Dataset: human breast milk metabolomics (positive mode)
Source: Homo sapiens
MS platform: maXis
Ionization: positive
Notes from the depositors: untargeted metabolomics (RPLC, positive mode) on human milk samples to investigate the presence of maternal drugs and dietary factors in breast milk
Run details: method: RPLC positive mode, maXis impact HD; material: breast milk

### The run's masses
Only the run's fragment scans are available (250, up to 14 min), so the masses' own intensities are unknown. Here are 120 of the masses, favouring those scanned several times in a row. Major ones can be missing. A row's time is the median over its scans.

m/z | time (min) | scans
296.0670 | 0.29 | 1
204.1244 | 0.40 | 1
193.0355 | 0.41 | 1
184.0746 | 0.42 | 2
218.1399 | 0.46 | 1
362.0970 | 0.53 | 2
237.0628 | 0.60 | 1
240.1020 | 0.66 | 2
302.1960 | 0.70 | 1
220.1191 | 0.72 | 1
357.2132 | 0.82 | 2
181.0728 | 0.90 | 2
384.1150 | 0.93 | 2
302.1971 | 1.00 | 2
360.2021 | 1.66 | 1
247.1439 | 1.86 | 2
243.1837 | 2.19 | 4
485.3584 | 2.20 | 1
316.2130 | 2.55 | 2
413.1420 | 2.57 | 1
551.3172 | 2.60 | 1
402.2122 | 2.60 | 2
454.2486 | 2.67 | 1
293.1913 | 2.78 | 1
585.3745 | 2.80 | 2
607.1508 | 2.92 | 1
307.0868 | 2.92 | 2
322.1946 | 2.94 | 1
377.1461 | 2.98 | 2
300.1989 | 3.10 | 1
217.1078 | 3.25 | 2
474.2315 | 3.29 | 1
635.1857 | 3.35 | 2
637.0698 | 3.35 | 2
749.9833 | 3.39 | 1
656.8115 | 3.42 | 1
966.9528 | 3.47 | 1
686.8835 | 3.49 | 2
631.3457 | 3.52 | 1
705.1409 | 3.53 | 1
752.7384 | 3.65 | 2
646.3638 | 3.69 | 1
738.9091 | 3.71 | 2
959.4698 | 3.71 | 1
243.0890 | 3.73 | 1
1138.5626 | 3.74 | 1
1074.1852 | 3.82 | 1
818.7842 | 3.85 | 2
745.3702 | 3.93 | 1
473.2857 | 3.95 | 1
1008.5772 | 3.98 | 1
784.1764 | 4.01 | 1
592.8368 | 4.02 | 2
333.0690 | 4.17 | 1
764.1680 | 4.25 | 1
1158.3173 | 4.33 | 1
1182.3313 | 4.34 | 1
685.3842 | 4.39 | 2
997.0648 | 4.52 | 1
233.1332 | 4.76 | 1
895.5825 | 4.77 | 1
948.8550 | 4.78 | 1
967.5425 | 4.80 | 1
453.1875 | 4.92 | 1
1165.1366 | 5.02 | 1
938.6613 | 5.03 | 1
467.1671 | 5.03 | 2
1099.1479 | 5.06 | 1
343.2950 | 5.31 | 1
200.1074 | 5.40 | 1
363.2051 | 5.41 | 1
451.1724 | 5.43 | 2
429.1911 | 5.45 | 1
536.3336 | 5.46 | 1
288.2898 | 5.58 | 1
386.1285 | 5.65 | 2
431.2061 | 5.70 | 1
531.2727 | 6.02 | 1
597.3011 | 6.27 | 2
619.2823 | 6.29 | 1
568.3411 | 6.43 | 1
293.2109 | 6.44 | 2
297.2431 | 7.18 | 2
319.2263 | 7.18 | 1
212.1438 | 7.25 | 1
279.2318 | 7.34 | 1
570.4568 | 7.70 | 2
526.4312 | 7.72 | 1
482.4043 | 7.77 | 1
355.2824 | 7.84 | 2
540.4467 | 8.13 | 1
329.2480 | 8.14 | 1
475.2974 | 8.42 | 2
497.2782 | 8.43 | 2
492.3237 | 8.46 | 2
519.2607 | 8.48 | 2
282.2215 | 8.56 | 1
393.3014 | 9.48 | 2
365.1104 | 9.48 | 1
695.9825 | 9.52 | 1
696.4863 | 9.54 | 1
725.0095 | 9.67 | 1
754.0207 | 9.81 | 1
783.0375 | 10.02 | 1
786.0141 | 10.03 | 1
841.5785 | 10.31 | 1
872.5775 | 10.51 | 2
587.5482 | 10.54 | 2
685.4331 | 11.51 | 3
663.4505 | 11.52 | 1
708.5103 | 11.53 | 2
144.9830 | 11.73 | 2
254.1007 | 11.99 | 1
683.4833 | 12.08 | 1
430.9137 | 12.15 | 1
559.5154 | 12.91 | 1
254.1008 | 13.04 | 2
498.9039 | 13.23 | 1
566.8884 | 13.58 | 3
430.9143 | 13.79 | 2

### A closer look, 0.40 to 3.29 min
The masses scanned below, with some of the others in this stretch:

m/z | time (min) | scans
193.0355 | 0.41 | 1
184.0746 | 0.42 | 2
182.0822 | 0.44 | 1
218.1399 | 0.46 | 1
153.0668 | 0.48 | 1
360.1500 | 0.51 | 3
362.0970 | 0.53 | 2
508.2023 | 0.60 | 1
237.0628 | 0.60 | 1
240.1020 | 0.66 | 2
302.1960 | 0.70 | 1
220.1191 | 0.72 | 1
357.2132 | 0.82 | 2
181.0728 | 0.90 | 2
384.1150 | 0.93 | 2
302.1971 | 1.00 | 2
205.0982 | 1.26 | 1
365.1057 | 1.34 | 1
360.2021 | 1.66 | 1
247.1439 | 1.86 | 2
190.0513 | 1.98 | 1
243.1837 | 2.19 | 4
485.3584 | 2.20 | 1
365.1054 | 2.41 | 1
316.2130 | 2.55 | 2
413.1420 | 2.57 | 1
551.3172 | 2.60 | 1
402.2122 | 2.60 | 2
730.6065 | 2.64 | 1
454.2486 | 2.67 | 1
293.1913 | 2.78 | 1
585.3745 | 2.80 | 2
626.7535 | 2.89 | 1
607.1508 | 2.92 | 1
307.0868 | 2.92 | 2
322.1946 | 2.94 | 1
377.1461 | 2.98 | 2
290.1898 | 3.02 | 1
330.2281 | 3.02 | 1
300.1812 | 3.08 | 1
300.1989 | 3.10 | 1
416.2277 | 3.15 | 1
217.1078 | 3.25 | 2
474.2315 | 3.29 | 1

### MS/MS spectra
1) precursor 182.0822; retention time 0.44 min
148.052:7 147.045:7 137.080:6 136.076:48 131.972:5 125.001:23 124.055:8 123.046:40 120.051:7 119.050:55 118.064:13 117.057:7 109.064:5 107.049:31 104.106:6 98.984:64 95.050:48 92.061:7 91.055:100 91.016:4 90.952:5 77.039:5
Likely Tyrosine, NC(Cc1ccc(O)cc1)C(=O)O (C9H11NO3, [M+H]+).
Peaks:
m/z 147.045 C9H7O2+
m/z 136.076 C8H10NO+ tyrosine immonium
m/z 123.046 C7H7O2+
m/z 119.050 C8H7O+
m/z 118.064 C8H8N+
m/z 109.064 C7H9O+
m/z 107.049 C7H7O+ hydroxybenzyl
m/z 95.050 C6H7O+
m/z 91.055 C7H7+ benzyl/tropylium
m/z 77.039 C6H5+ phenyl
Structure candidates for C9H11NO3 [M+H]+, most likely first:
Tyrosine, NC(Cc1ccc(O)cc1)C(=O)O, p=0.85
not listed, p=0.15

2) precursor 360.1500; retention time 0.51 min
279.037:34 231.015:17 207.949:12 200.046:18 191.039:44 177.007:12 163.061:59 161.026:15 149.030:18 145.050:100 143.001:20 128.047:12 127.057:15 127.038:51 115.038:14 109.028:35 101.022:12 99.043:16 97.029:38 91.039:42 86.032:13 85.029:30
C12H26NO11+; most likely C12H22O11 as [M+NH4]+. No structure assigned. Likely class: Organooxygen compounds.
Peaks:
m/z 163.061 C6H11O5+
m/z 145.050 C6H9O4+
m/z 127.038 C6H7O3+
m/z 115.038 C5H7O3+
m/z 109.028 C6H5O2+
m/z 99.043 C5H7O2+
m/z 97.029 C5H5O2+
m/z 91.039 C3H7O3+
m/z 85.029 C4H5O2+

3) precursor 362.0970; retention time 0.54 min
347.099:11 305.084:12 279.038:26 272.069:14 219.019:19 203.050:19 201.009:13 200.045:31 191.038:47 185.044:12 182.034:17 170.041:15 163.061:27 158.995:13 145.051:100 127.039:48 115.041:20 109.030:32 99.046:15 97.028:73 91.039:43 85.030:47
Mass differences fit C6H10O5 to 200.045, C6H12O6 to 182.034. Small ions: 85.030 C4H5O2+.

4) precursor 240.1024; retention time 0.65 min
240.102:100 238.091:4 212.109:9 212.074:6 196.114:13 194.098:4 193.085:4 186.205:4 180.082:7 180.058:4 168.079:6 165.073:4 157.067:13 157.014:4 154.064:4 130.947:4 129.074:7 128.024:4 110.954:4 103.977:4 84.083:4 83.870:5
Best ion formula, uncertain: C15H14NO2+.

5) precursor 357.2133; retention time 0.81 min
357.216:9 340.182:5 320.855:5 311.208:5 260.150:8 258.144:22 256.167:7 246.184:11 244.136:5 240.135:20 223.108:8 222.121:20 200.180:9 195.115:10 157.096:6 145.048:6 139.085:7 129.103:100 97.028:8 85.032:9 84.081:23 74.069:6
Best ion formula, uncertain: C16H29N4O5+.
Peaks:
m/z 357.216 precursor
m/z 311.208 C15H27N4O3+
m/z 260.150 C12H22NO5+
m/z 258.144 C11H20N3O4+
m/z 256.167 C12H22N3O3+
m/z 244.136 C15H18NO2+
m/z 240.135 C11H18N3O3+
m/z 223.108 C11H15N2O3+
m/z 139.085 C7H11N2O+
m/z 129.103 C6H13N2O+
m/z 97.028 C5H5O2+
m/z 84.081 C5H10N+

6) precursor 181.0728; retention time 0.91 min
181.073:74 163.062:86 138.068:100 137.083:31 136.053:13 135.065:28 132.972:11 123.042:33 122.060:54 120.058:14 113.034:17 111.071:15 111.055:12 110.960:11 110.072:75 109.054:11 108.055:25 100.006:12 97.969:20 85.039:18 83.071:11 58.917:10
Likely Theobromine, Cn1cnc2c1c(=O)[nH]c(=O)n2C (C7H8N4O2, [M+H]+). Likely class: Imidazopyrimidines.
Peaks:
m/z 181.073 precursor
m/z 163.062 C7H7N4O+
m/z 138.068 C6H8N3O+
m/z 137.083 C6H9N4+
m/z 135.065 C6H7N4+
m/z 113.034 C4H5N2O2+
m/z 111.055 C5H7N2O+
m/z 110.072 C5H8N3+
m/z 108.055 C5H6N3+
m/z 85.039 C3H5N2O+
Structure candidates for C7H8N4O2 [M+H]+, most likely first:
Theobromine, Cn1cnc2c1c(=O)[nH]c(=O)n2C, p=0.84
not listed, p=0.16

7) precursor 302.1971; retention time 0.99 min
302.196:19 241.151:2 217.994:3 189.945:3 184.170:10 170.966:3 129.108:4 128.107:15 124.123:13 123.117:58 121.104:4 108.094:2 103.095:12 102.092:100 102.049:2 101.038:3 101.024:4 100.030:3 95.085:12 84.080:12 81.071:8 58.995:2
Tentatively CC1(C)CC(OC(=O)CCC(=O)O)CC(C)(C)N1CCO (C15H27NO5, [M+H]+).
Peaks:
m/z 302.196 precursor
m/z 184.170 C11H22NO+
m/z 128.107 C7H14NO+
m/z 123.117 C9H15+
m/z 102.092 C5H12NO+
m/z 101.024 C4H5O3+
m/z 95.085 C7H11+
m/z 84.080 C5H10N+
m/z 81.071 C6H9+
Structure candidates for C15H27NO5 [M+H]+, most likely first:
CC1(C)CC(OC(=O)CCC(=O)O)CC(C)(C)N1CCO, p=0.63
CC1(C)CC(O)CC(C)(C)N1CCOC(=O)CCC(=O)O, p=0.05
CCON1C(C)(C)CC(OC(=O)CCC(=O)O)CC1(C)C, p=0.04
CC(O)N1C(C)(C)CC(OC(=O)CCC(=O)O)CC1(C)C, p=0.03
not listed, p=0.25

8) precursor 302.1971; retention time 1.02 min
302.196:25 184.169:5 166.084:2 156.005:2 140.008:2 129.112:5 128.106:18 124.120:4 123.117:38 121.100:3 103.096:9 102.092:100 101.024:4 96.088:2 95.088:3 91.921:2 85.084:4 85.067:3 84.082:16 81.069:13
Tentatively CC1(C)CC(OC(=O)CCC(=O)O)CC(C)(C)N1CCO (C15H27NO5, [M+H]+).
Peaks:
m/z 302.196 precursor
m/z 184.169 C11H22NO+
m/z 128.106 C7H14NO+
m/z 123.117 C9H15+
m/z 102.092 C5H12NO+
m/z 84.082 C5H10N+
m/z 81.069 C6H9+
Structure candidates for C15H27NO5 [M+H]+, most likely first:
CC1(C)CC(OC(=O)CCC(=O)O)CC(C)(C)N1CCO, p=0.63
CC1(C)CC(O)CC(C)(C)N1CCOC(=O)CCC(=O)O, p=0.05
CCON1C(C)(C)CC(OC(=O)CCC(=O)O)CC1(C)C, p=0.04
CC(O)N1C(C)(C)CC(OC(=O)CCC(=O)O)CC1(C)C, p=0.03
not listed, p=0.25

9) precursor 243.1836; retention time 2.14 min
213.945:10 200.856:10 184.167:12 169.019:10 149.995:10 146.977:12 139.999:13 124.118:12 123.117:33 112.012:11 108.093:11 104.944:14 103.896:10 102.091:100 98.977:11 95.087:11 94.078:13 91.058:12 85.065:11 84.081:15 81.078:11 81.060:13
Small ions: 95.087 C7H11+, 84.081 C5H10N+.

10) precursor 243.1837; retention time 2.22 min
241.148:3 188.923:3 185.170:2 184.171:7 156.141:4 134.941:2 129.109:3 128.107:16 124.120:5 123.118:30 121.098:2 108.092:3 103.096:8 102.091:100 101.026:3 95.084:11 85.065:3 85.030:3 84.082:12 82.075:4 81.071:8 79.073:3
Small ions: 123.118 C9H15+, 84.082 C5H10N+, 81.071 C6H9+.

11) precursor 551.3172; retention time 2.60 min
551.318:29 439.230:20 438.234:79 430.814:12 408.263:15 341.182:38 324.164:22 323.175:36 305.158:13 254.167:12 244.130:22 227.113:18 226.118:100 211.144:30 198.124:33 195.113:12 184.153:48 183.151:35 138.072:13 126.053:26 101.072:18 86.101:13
C26H43N6O7+; most likely C26H42N6O7 as [M+H]+. No structure assigned. Likely class: Polypeptides. This scan alone may not settle the call.
Peaks:
m/z 551.318 precursor
m/z 439.230 C19H31N6O6+
m/z 438.234 C20H32N5O6+
m/z 323.175 C15H23N4O4+
m/z 254.167 C16H20N3+
m/z 244.130 C10H18N3O4+
m/z 226.118 C10H16N3O3+
m/z 211.144 C11H19N2O2+
m/z 198.124 C9H16N3O2+
m/z 195.113 C10H15N2O2+
m/z 183.151 C10H19N2O+
m/z 101.072 C4H9N2O+
Structure candidates for C26H42N6O7 [M+H]+, most likely first:
CCC(C)C(N)C(=O)N1CCCC1C(=O)N1CCCC1C(=O)NC(CCC(N)=O)C(=O)N1CCCC1C(=O)O (in silico), p=0.07
CC(C)CC(N)C(=O)N1CCCC1C(=O)N1CCCC1C(=O)NC(CCC(N)=O)C(=O)N1CCCC1C(=O)O (in silico), p=0.03
not listed, p=0.90

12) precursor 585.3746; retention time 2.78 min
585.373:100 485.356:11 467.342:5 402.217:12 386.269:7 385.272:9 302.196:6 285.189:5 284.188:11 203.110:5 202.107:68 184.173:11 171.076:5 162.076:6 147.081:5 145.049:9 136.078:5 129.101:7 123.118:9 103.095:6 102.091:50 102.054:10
Best ion formula, uncertain: C30H53N2O9+. This scan alone may not settle the call.
Peaks:
m/z 585.373 precursor
m/z 485.356 C26H49N2O6+
m/z 467.342 C27H47O6+
m/z 402.217 C19H32NO8+
m/z 385.272 C20H37N2O5+
m/z 302.196 C15H28NO5+
m/z 284.188 C15H26NO4+
m/z 202.107 C9H16NO4+
m/z 171.076 C7H11N2O3+
m/z 162.076 C6H12NO4+
m/z 147.081 C10H11O+
m/z 145.049 C6H9O4+
m/z 136.078 C8H10NO+
m/z 129.101 C6H13N2O+
m/z 123.118 C9H15+
m/z 102.091 C5H12NO+
m/z 102.054 C4H8NO2+

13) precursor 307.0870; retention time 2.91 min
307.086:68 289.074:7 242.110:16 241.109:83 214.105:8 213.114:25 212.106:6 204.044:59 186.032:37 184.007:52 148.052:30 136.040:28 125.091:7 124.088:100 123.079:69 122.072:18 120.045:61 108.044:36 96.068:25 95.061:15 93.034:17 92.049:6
Likely Cc1cc(C)nc(NS(=O)(=O)c2ccc(NC=O)cc2)n1 (C13H14N4O3S, [M+H]+).
Peaks:
m/z 307.086 precursor
m/z 289.074 C13H13N4O2S+
m/z 241.109 C13H13N4O+
m/z 213.114 C12H13N4+
m/z 204.044 C6H10N3O3S+
m/z 186.032 C6H8N3O2S+
m/z 184.007 C7H6NO3S+
m/z 136.040 C7H6NO2+
m/z 124.088 C6H10N3+
m/z 122.072 C6H8N3+
m/z 120.045 C7H6NO+
m/z 108.044 C6H6NO+
m/z 95.061 C5H7N2+
m/z 93.034 C6H5O+
m/z 92.049 C6H6N+
Structure candidates for C13H14N4O3S [M+H]+, most likely first:
Cc1cc(C)nc(NS(=O)(=O)c2ccc(NC=O)cc2)n1, p=0.71
not listed, p=0.29

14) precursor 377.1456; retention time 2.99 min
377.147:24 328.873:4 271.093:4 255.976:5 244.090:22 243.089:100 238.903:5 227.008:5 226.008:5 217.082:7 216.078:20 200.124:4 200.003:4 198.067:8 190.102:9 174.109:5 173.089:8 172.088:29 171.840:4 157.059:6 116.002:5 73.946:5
Tentatively Riboflavin, Cc1cc2nc3c(=O)[nH]c(=O)nc-3n(CC(O)C(O)C(O)CO)c2cc1C (C17H20N4O6, [M+H]+).
Peaks:
m/z 377.147 precursor
m/z 271.093 C11H15N2O6+
m/z 226.008 C7H4N3O6+
m/z 216.078 C11H10N3O2+
m/z 198.067 C11H8N3O+
m/z 172.088 C10H10N3+
Structure candidates for C17H20N4O6 [M+H]+, most likely first:
Riboflavin, Cc1cc2nc3c(=O)[nH]c(=O)nc-3n(CC(O)C(O)C(O)CO)c2cc1C, p=0.58
Cc1ccc2c(nc3c(=O)[nH]c(=O)nc-3n2CC(O)C(O)C(O)CO)c1C, p=0.10
not listed, p=0.32

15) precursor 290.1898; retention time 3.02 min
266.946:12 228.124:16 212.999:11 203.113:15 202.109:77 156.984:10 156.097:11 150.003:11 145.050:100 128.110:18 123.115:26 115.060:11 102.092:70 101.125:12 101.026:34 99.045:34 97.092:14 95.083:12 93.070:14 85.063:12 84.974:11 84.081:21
Small ions: 84.081 C5H10N+.

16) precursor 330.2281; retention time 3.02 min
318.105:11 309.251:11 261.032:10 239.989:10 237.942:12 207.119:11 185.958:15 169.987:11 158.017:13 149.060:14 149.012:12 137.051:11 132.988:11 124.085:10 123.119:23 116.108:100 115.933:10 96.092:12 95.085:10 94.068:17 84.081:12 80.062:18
The ion is C17H32NO5+. This scan alone may not settle the call. Much of the strong signal is not assigned to this ion.

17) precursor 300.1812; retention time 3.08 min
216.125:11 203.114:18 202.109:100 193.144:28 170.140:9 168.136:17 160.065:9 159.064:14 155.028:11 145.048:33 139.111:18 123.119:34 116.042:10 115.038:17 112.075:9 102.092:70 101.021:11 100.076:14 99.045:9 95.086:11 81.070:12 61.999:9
Best ion formula, uncertain: C15H26NO5+.
Peaks:
m/z 216.125 C10H18NO4+
m/z 202.109 C9H16NO4+
m/z 193.144 C9H21O4+
m/z 159.064 C7H11O4+
m/z 145.048 C6H9O4+
m/z 139.111 C9H15O+
m/z 115.038 C5H7O3+
m/z 112.075 C6H10NO+
m/z 102.092 C5H12NO+
m/z 100.076 C5H10NO+
m/z 99.045 C5H7O2+
m/z 95.086 C7H11+
m/z 81.070 C6H9+

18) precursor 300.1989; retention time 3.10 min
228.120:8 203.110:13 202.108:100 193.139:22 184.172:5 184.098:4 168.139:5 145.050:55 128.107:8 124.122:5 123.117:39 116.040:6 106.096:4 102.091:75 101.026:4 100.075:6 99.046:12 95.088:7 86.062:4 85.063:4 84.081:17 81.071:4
Probably not a sample metabolite as such: magnesium adduct ion, MgC12H31NO4Na+.

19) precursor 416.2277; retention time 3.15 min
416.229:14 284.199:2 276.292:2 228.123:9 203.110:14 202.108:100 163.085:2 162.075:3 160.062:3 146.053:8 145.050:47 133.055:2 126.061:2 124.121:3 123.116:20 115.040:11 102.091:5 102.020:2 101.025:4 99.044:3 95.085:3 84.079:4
C20H34NO8+; most likely C20H33NO8 as [M+H]+. No structure assigned.
Peaks:
m/z 416.229 precursor
m/z 228.123 C11H18NO4+
m/z 202.108 C9H16NO4+
m/z 145.050 C6H9O4+
m/z 123.116 C9H15+
m/z 115.040 C5H7O3+
m/z 102.091 C5H12NO+
Structure candidates for C20H33NO8 [M+H]+, most likely first:
COC(=O)CCC(=O)OC1CC(C)(C)N(CCOC(=O)CCC(=O)O)C(C)(C)C1 (in silico), p=0.18
not listed, p=0.82

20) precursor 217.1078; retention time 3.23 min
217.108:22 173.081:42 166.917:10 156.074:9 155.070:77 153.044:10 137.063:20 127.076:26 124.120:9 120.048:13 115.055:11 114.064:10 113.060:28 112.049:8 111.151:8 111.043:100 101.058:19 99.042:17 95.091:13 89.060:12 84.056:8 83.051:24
Tentatively Lactone G (AA-DEG), O=C1CCCCC(=O)OCCOCCO1 or a related isomer (C10H16O5, [M+H]+).
Peaks:
m/z 217.108 precursor
m/z 173.081 C8H13O4+
m/z 155.070 C8H11O3+
m/z 127.076 C7H11O2+
m/z 115.055 C9H7+
m/z 113.060 C6H9O2+
m/z 111.043 C6H7O2+
m/z 101.058 C5H9O2+
m/z 89.060 C4H9O2+
Structure candidates, most likely first:
Lactone G (AA-DEG), O=C1CCCCC(=O)OCCOCCO1 as [M+H]+, p=0.30
bis(2-hydroxyethyl) hexanedioate, O=C(CCCCC(=O)OCCO)OCCO as [M+H-H2O]+, p=0.21
not listed, p=0.49

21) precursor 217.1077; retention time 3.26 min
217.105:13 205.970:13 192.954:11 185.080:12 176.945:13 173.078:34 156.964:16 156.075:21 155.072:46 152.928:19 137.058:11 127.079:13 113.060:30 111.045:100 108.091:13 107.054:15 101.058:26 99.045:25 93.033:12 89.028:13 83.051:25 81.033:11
The ion is C10H17O5+. Another ion of the same compound would help confirm this.

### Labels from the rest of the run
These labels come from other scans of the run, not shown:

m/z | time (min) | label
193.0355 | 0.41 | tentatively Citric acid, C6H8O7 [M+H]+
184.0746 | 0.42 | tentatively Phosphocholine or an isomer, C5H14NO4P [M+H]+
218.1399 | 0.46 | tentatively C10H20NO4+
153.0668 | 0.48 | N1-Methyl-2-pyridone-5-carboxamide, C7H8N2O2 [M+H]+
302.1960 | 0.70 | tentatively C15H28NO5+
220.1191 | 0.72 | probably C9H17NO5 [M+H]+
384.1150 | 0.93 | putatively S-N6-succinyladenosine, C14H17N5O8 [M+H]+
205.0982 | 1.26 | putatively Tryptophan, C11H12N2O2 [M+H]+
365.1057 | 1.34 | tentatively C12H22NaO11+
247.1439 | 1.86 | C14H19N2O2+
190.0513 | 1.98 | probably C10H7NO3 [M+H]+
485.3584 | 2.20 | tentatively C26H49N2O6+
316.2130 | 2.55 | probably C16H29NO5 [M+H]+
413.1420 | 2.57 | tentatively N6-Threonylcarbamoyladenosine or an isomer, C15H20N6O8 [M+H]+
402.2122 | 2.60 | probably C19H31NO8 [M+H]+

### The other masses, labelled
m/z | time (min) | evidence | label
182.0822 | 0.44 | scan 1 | likely Tyrosine, C9H11NO3 [M+H]+
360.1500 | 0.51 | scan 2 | probably C12H22O11 [M+NH4]+
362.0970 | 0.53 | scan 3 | unknown
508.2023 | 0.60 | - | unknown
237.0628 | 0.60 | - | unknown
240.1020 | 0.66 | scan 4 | tentatively C15H14NO2+
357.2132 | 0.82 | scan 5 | tentatively C16H29N4O5+
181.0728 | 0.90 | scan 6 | likely Theobromine, C7H8N4O2 [M+H]+
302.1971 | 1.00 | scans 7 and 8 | tentatively CC1(C)CC(OC(=O)CCC(=O)O)CC(C)(C)N1CCO, C15H27NO5 [M+H]+, usually a lab contaminant
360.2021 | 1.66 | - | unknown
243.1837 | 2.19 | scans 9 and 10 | unknown
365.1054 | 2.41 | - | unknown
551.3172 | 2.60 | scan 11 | probably C26H42N6O7 [M+H]+
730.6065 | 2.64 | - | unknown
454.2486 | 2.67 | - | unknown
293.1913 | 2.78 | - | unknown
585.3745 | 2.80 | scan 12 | tentatively C30H53N2O9+
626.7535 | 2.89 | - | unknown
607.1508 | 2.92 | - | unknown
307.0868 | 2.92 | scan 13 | likely Cc1cc(C)nc(NS(=O)(=O)c2ccc(NC=O)cc2)n1, C13H14N4O3S [M+H]+
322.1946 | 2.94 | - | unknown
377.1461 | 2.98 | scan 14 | tentatively Riboflavin, C17H20N4O6 [M+H]+
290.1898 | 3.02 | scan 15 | unknown
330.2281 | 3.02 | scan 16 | probably C17H32NO5+ (the spectrum may be mixed)
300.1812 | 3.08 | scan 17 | tentatively C15H26NO5+
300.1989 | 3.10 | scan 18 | probably a magnesium adduct ion
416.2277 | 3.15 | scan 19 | probably C20H33NO8 [M+H]+
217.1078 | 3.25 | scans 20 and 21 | tentatively Lactone G (AA-DEG) or an isomer, C10H16O5 [M+H]+, usually a lab contaminant
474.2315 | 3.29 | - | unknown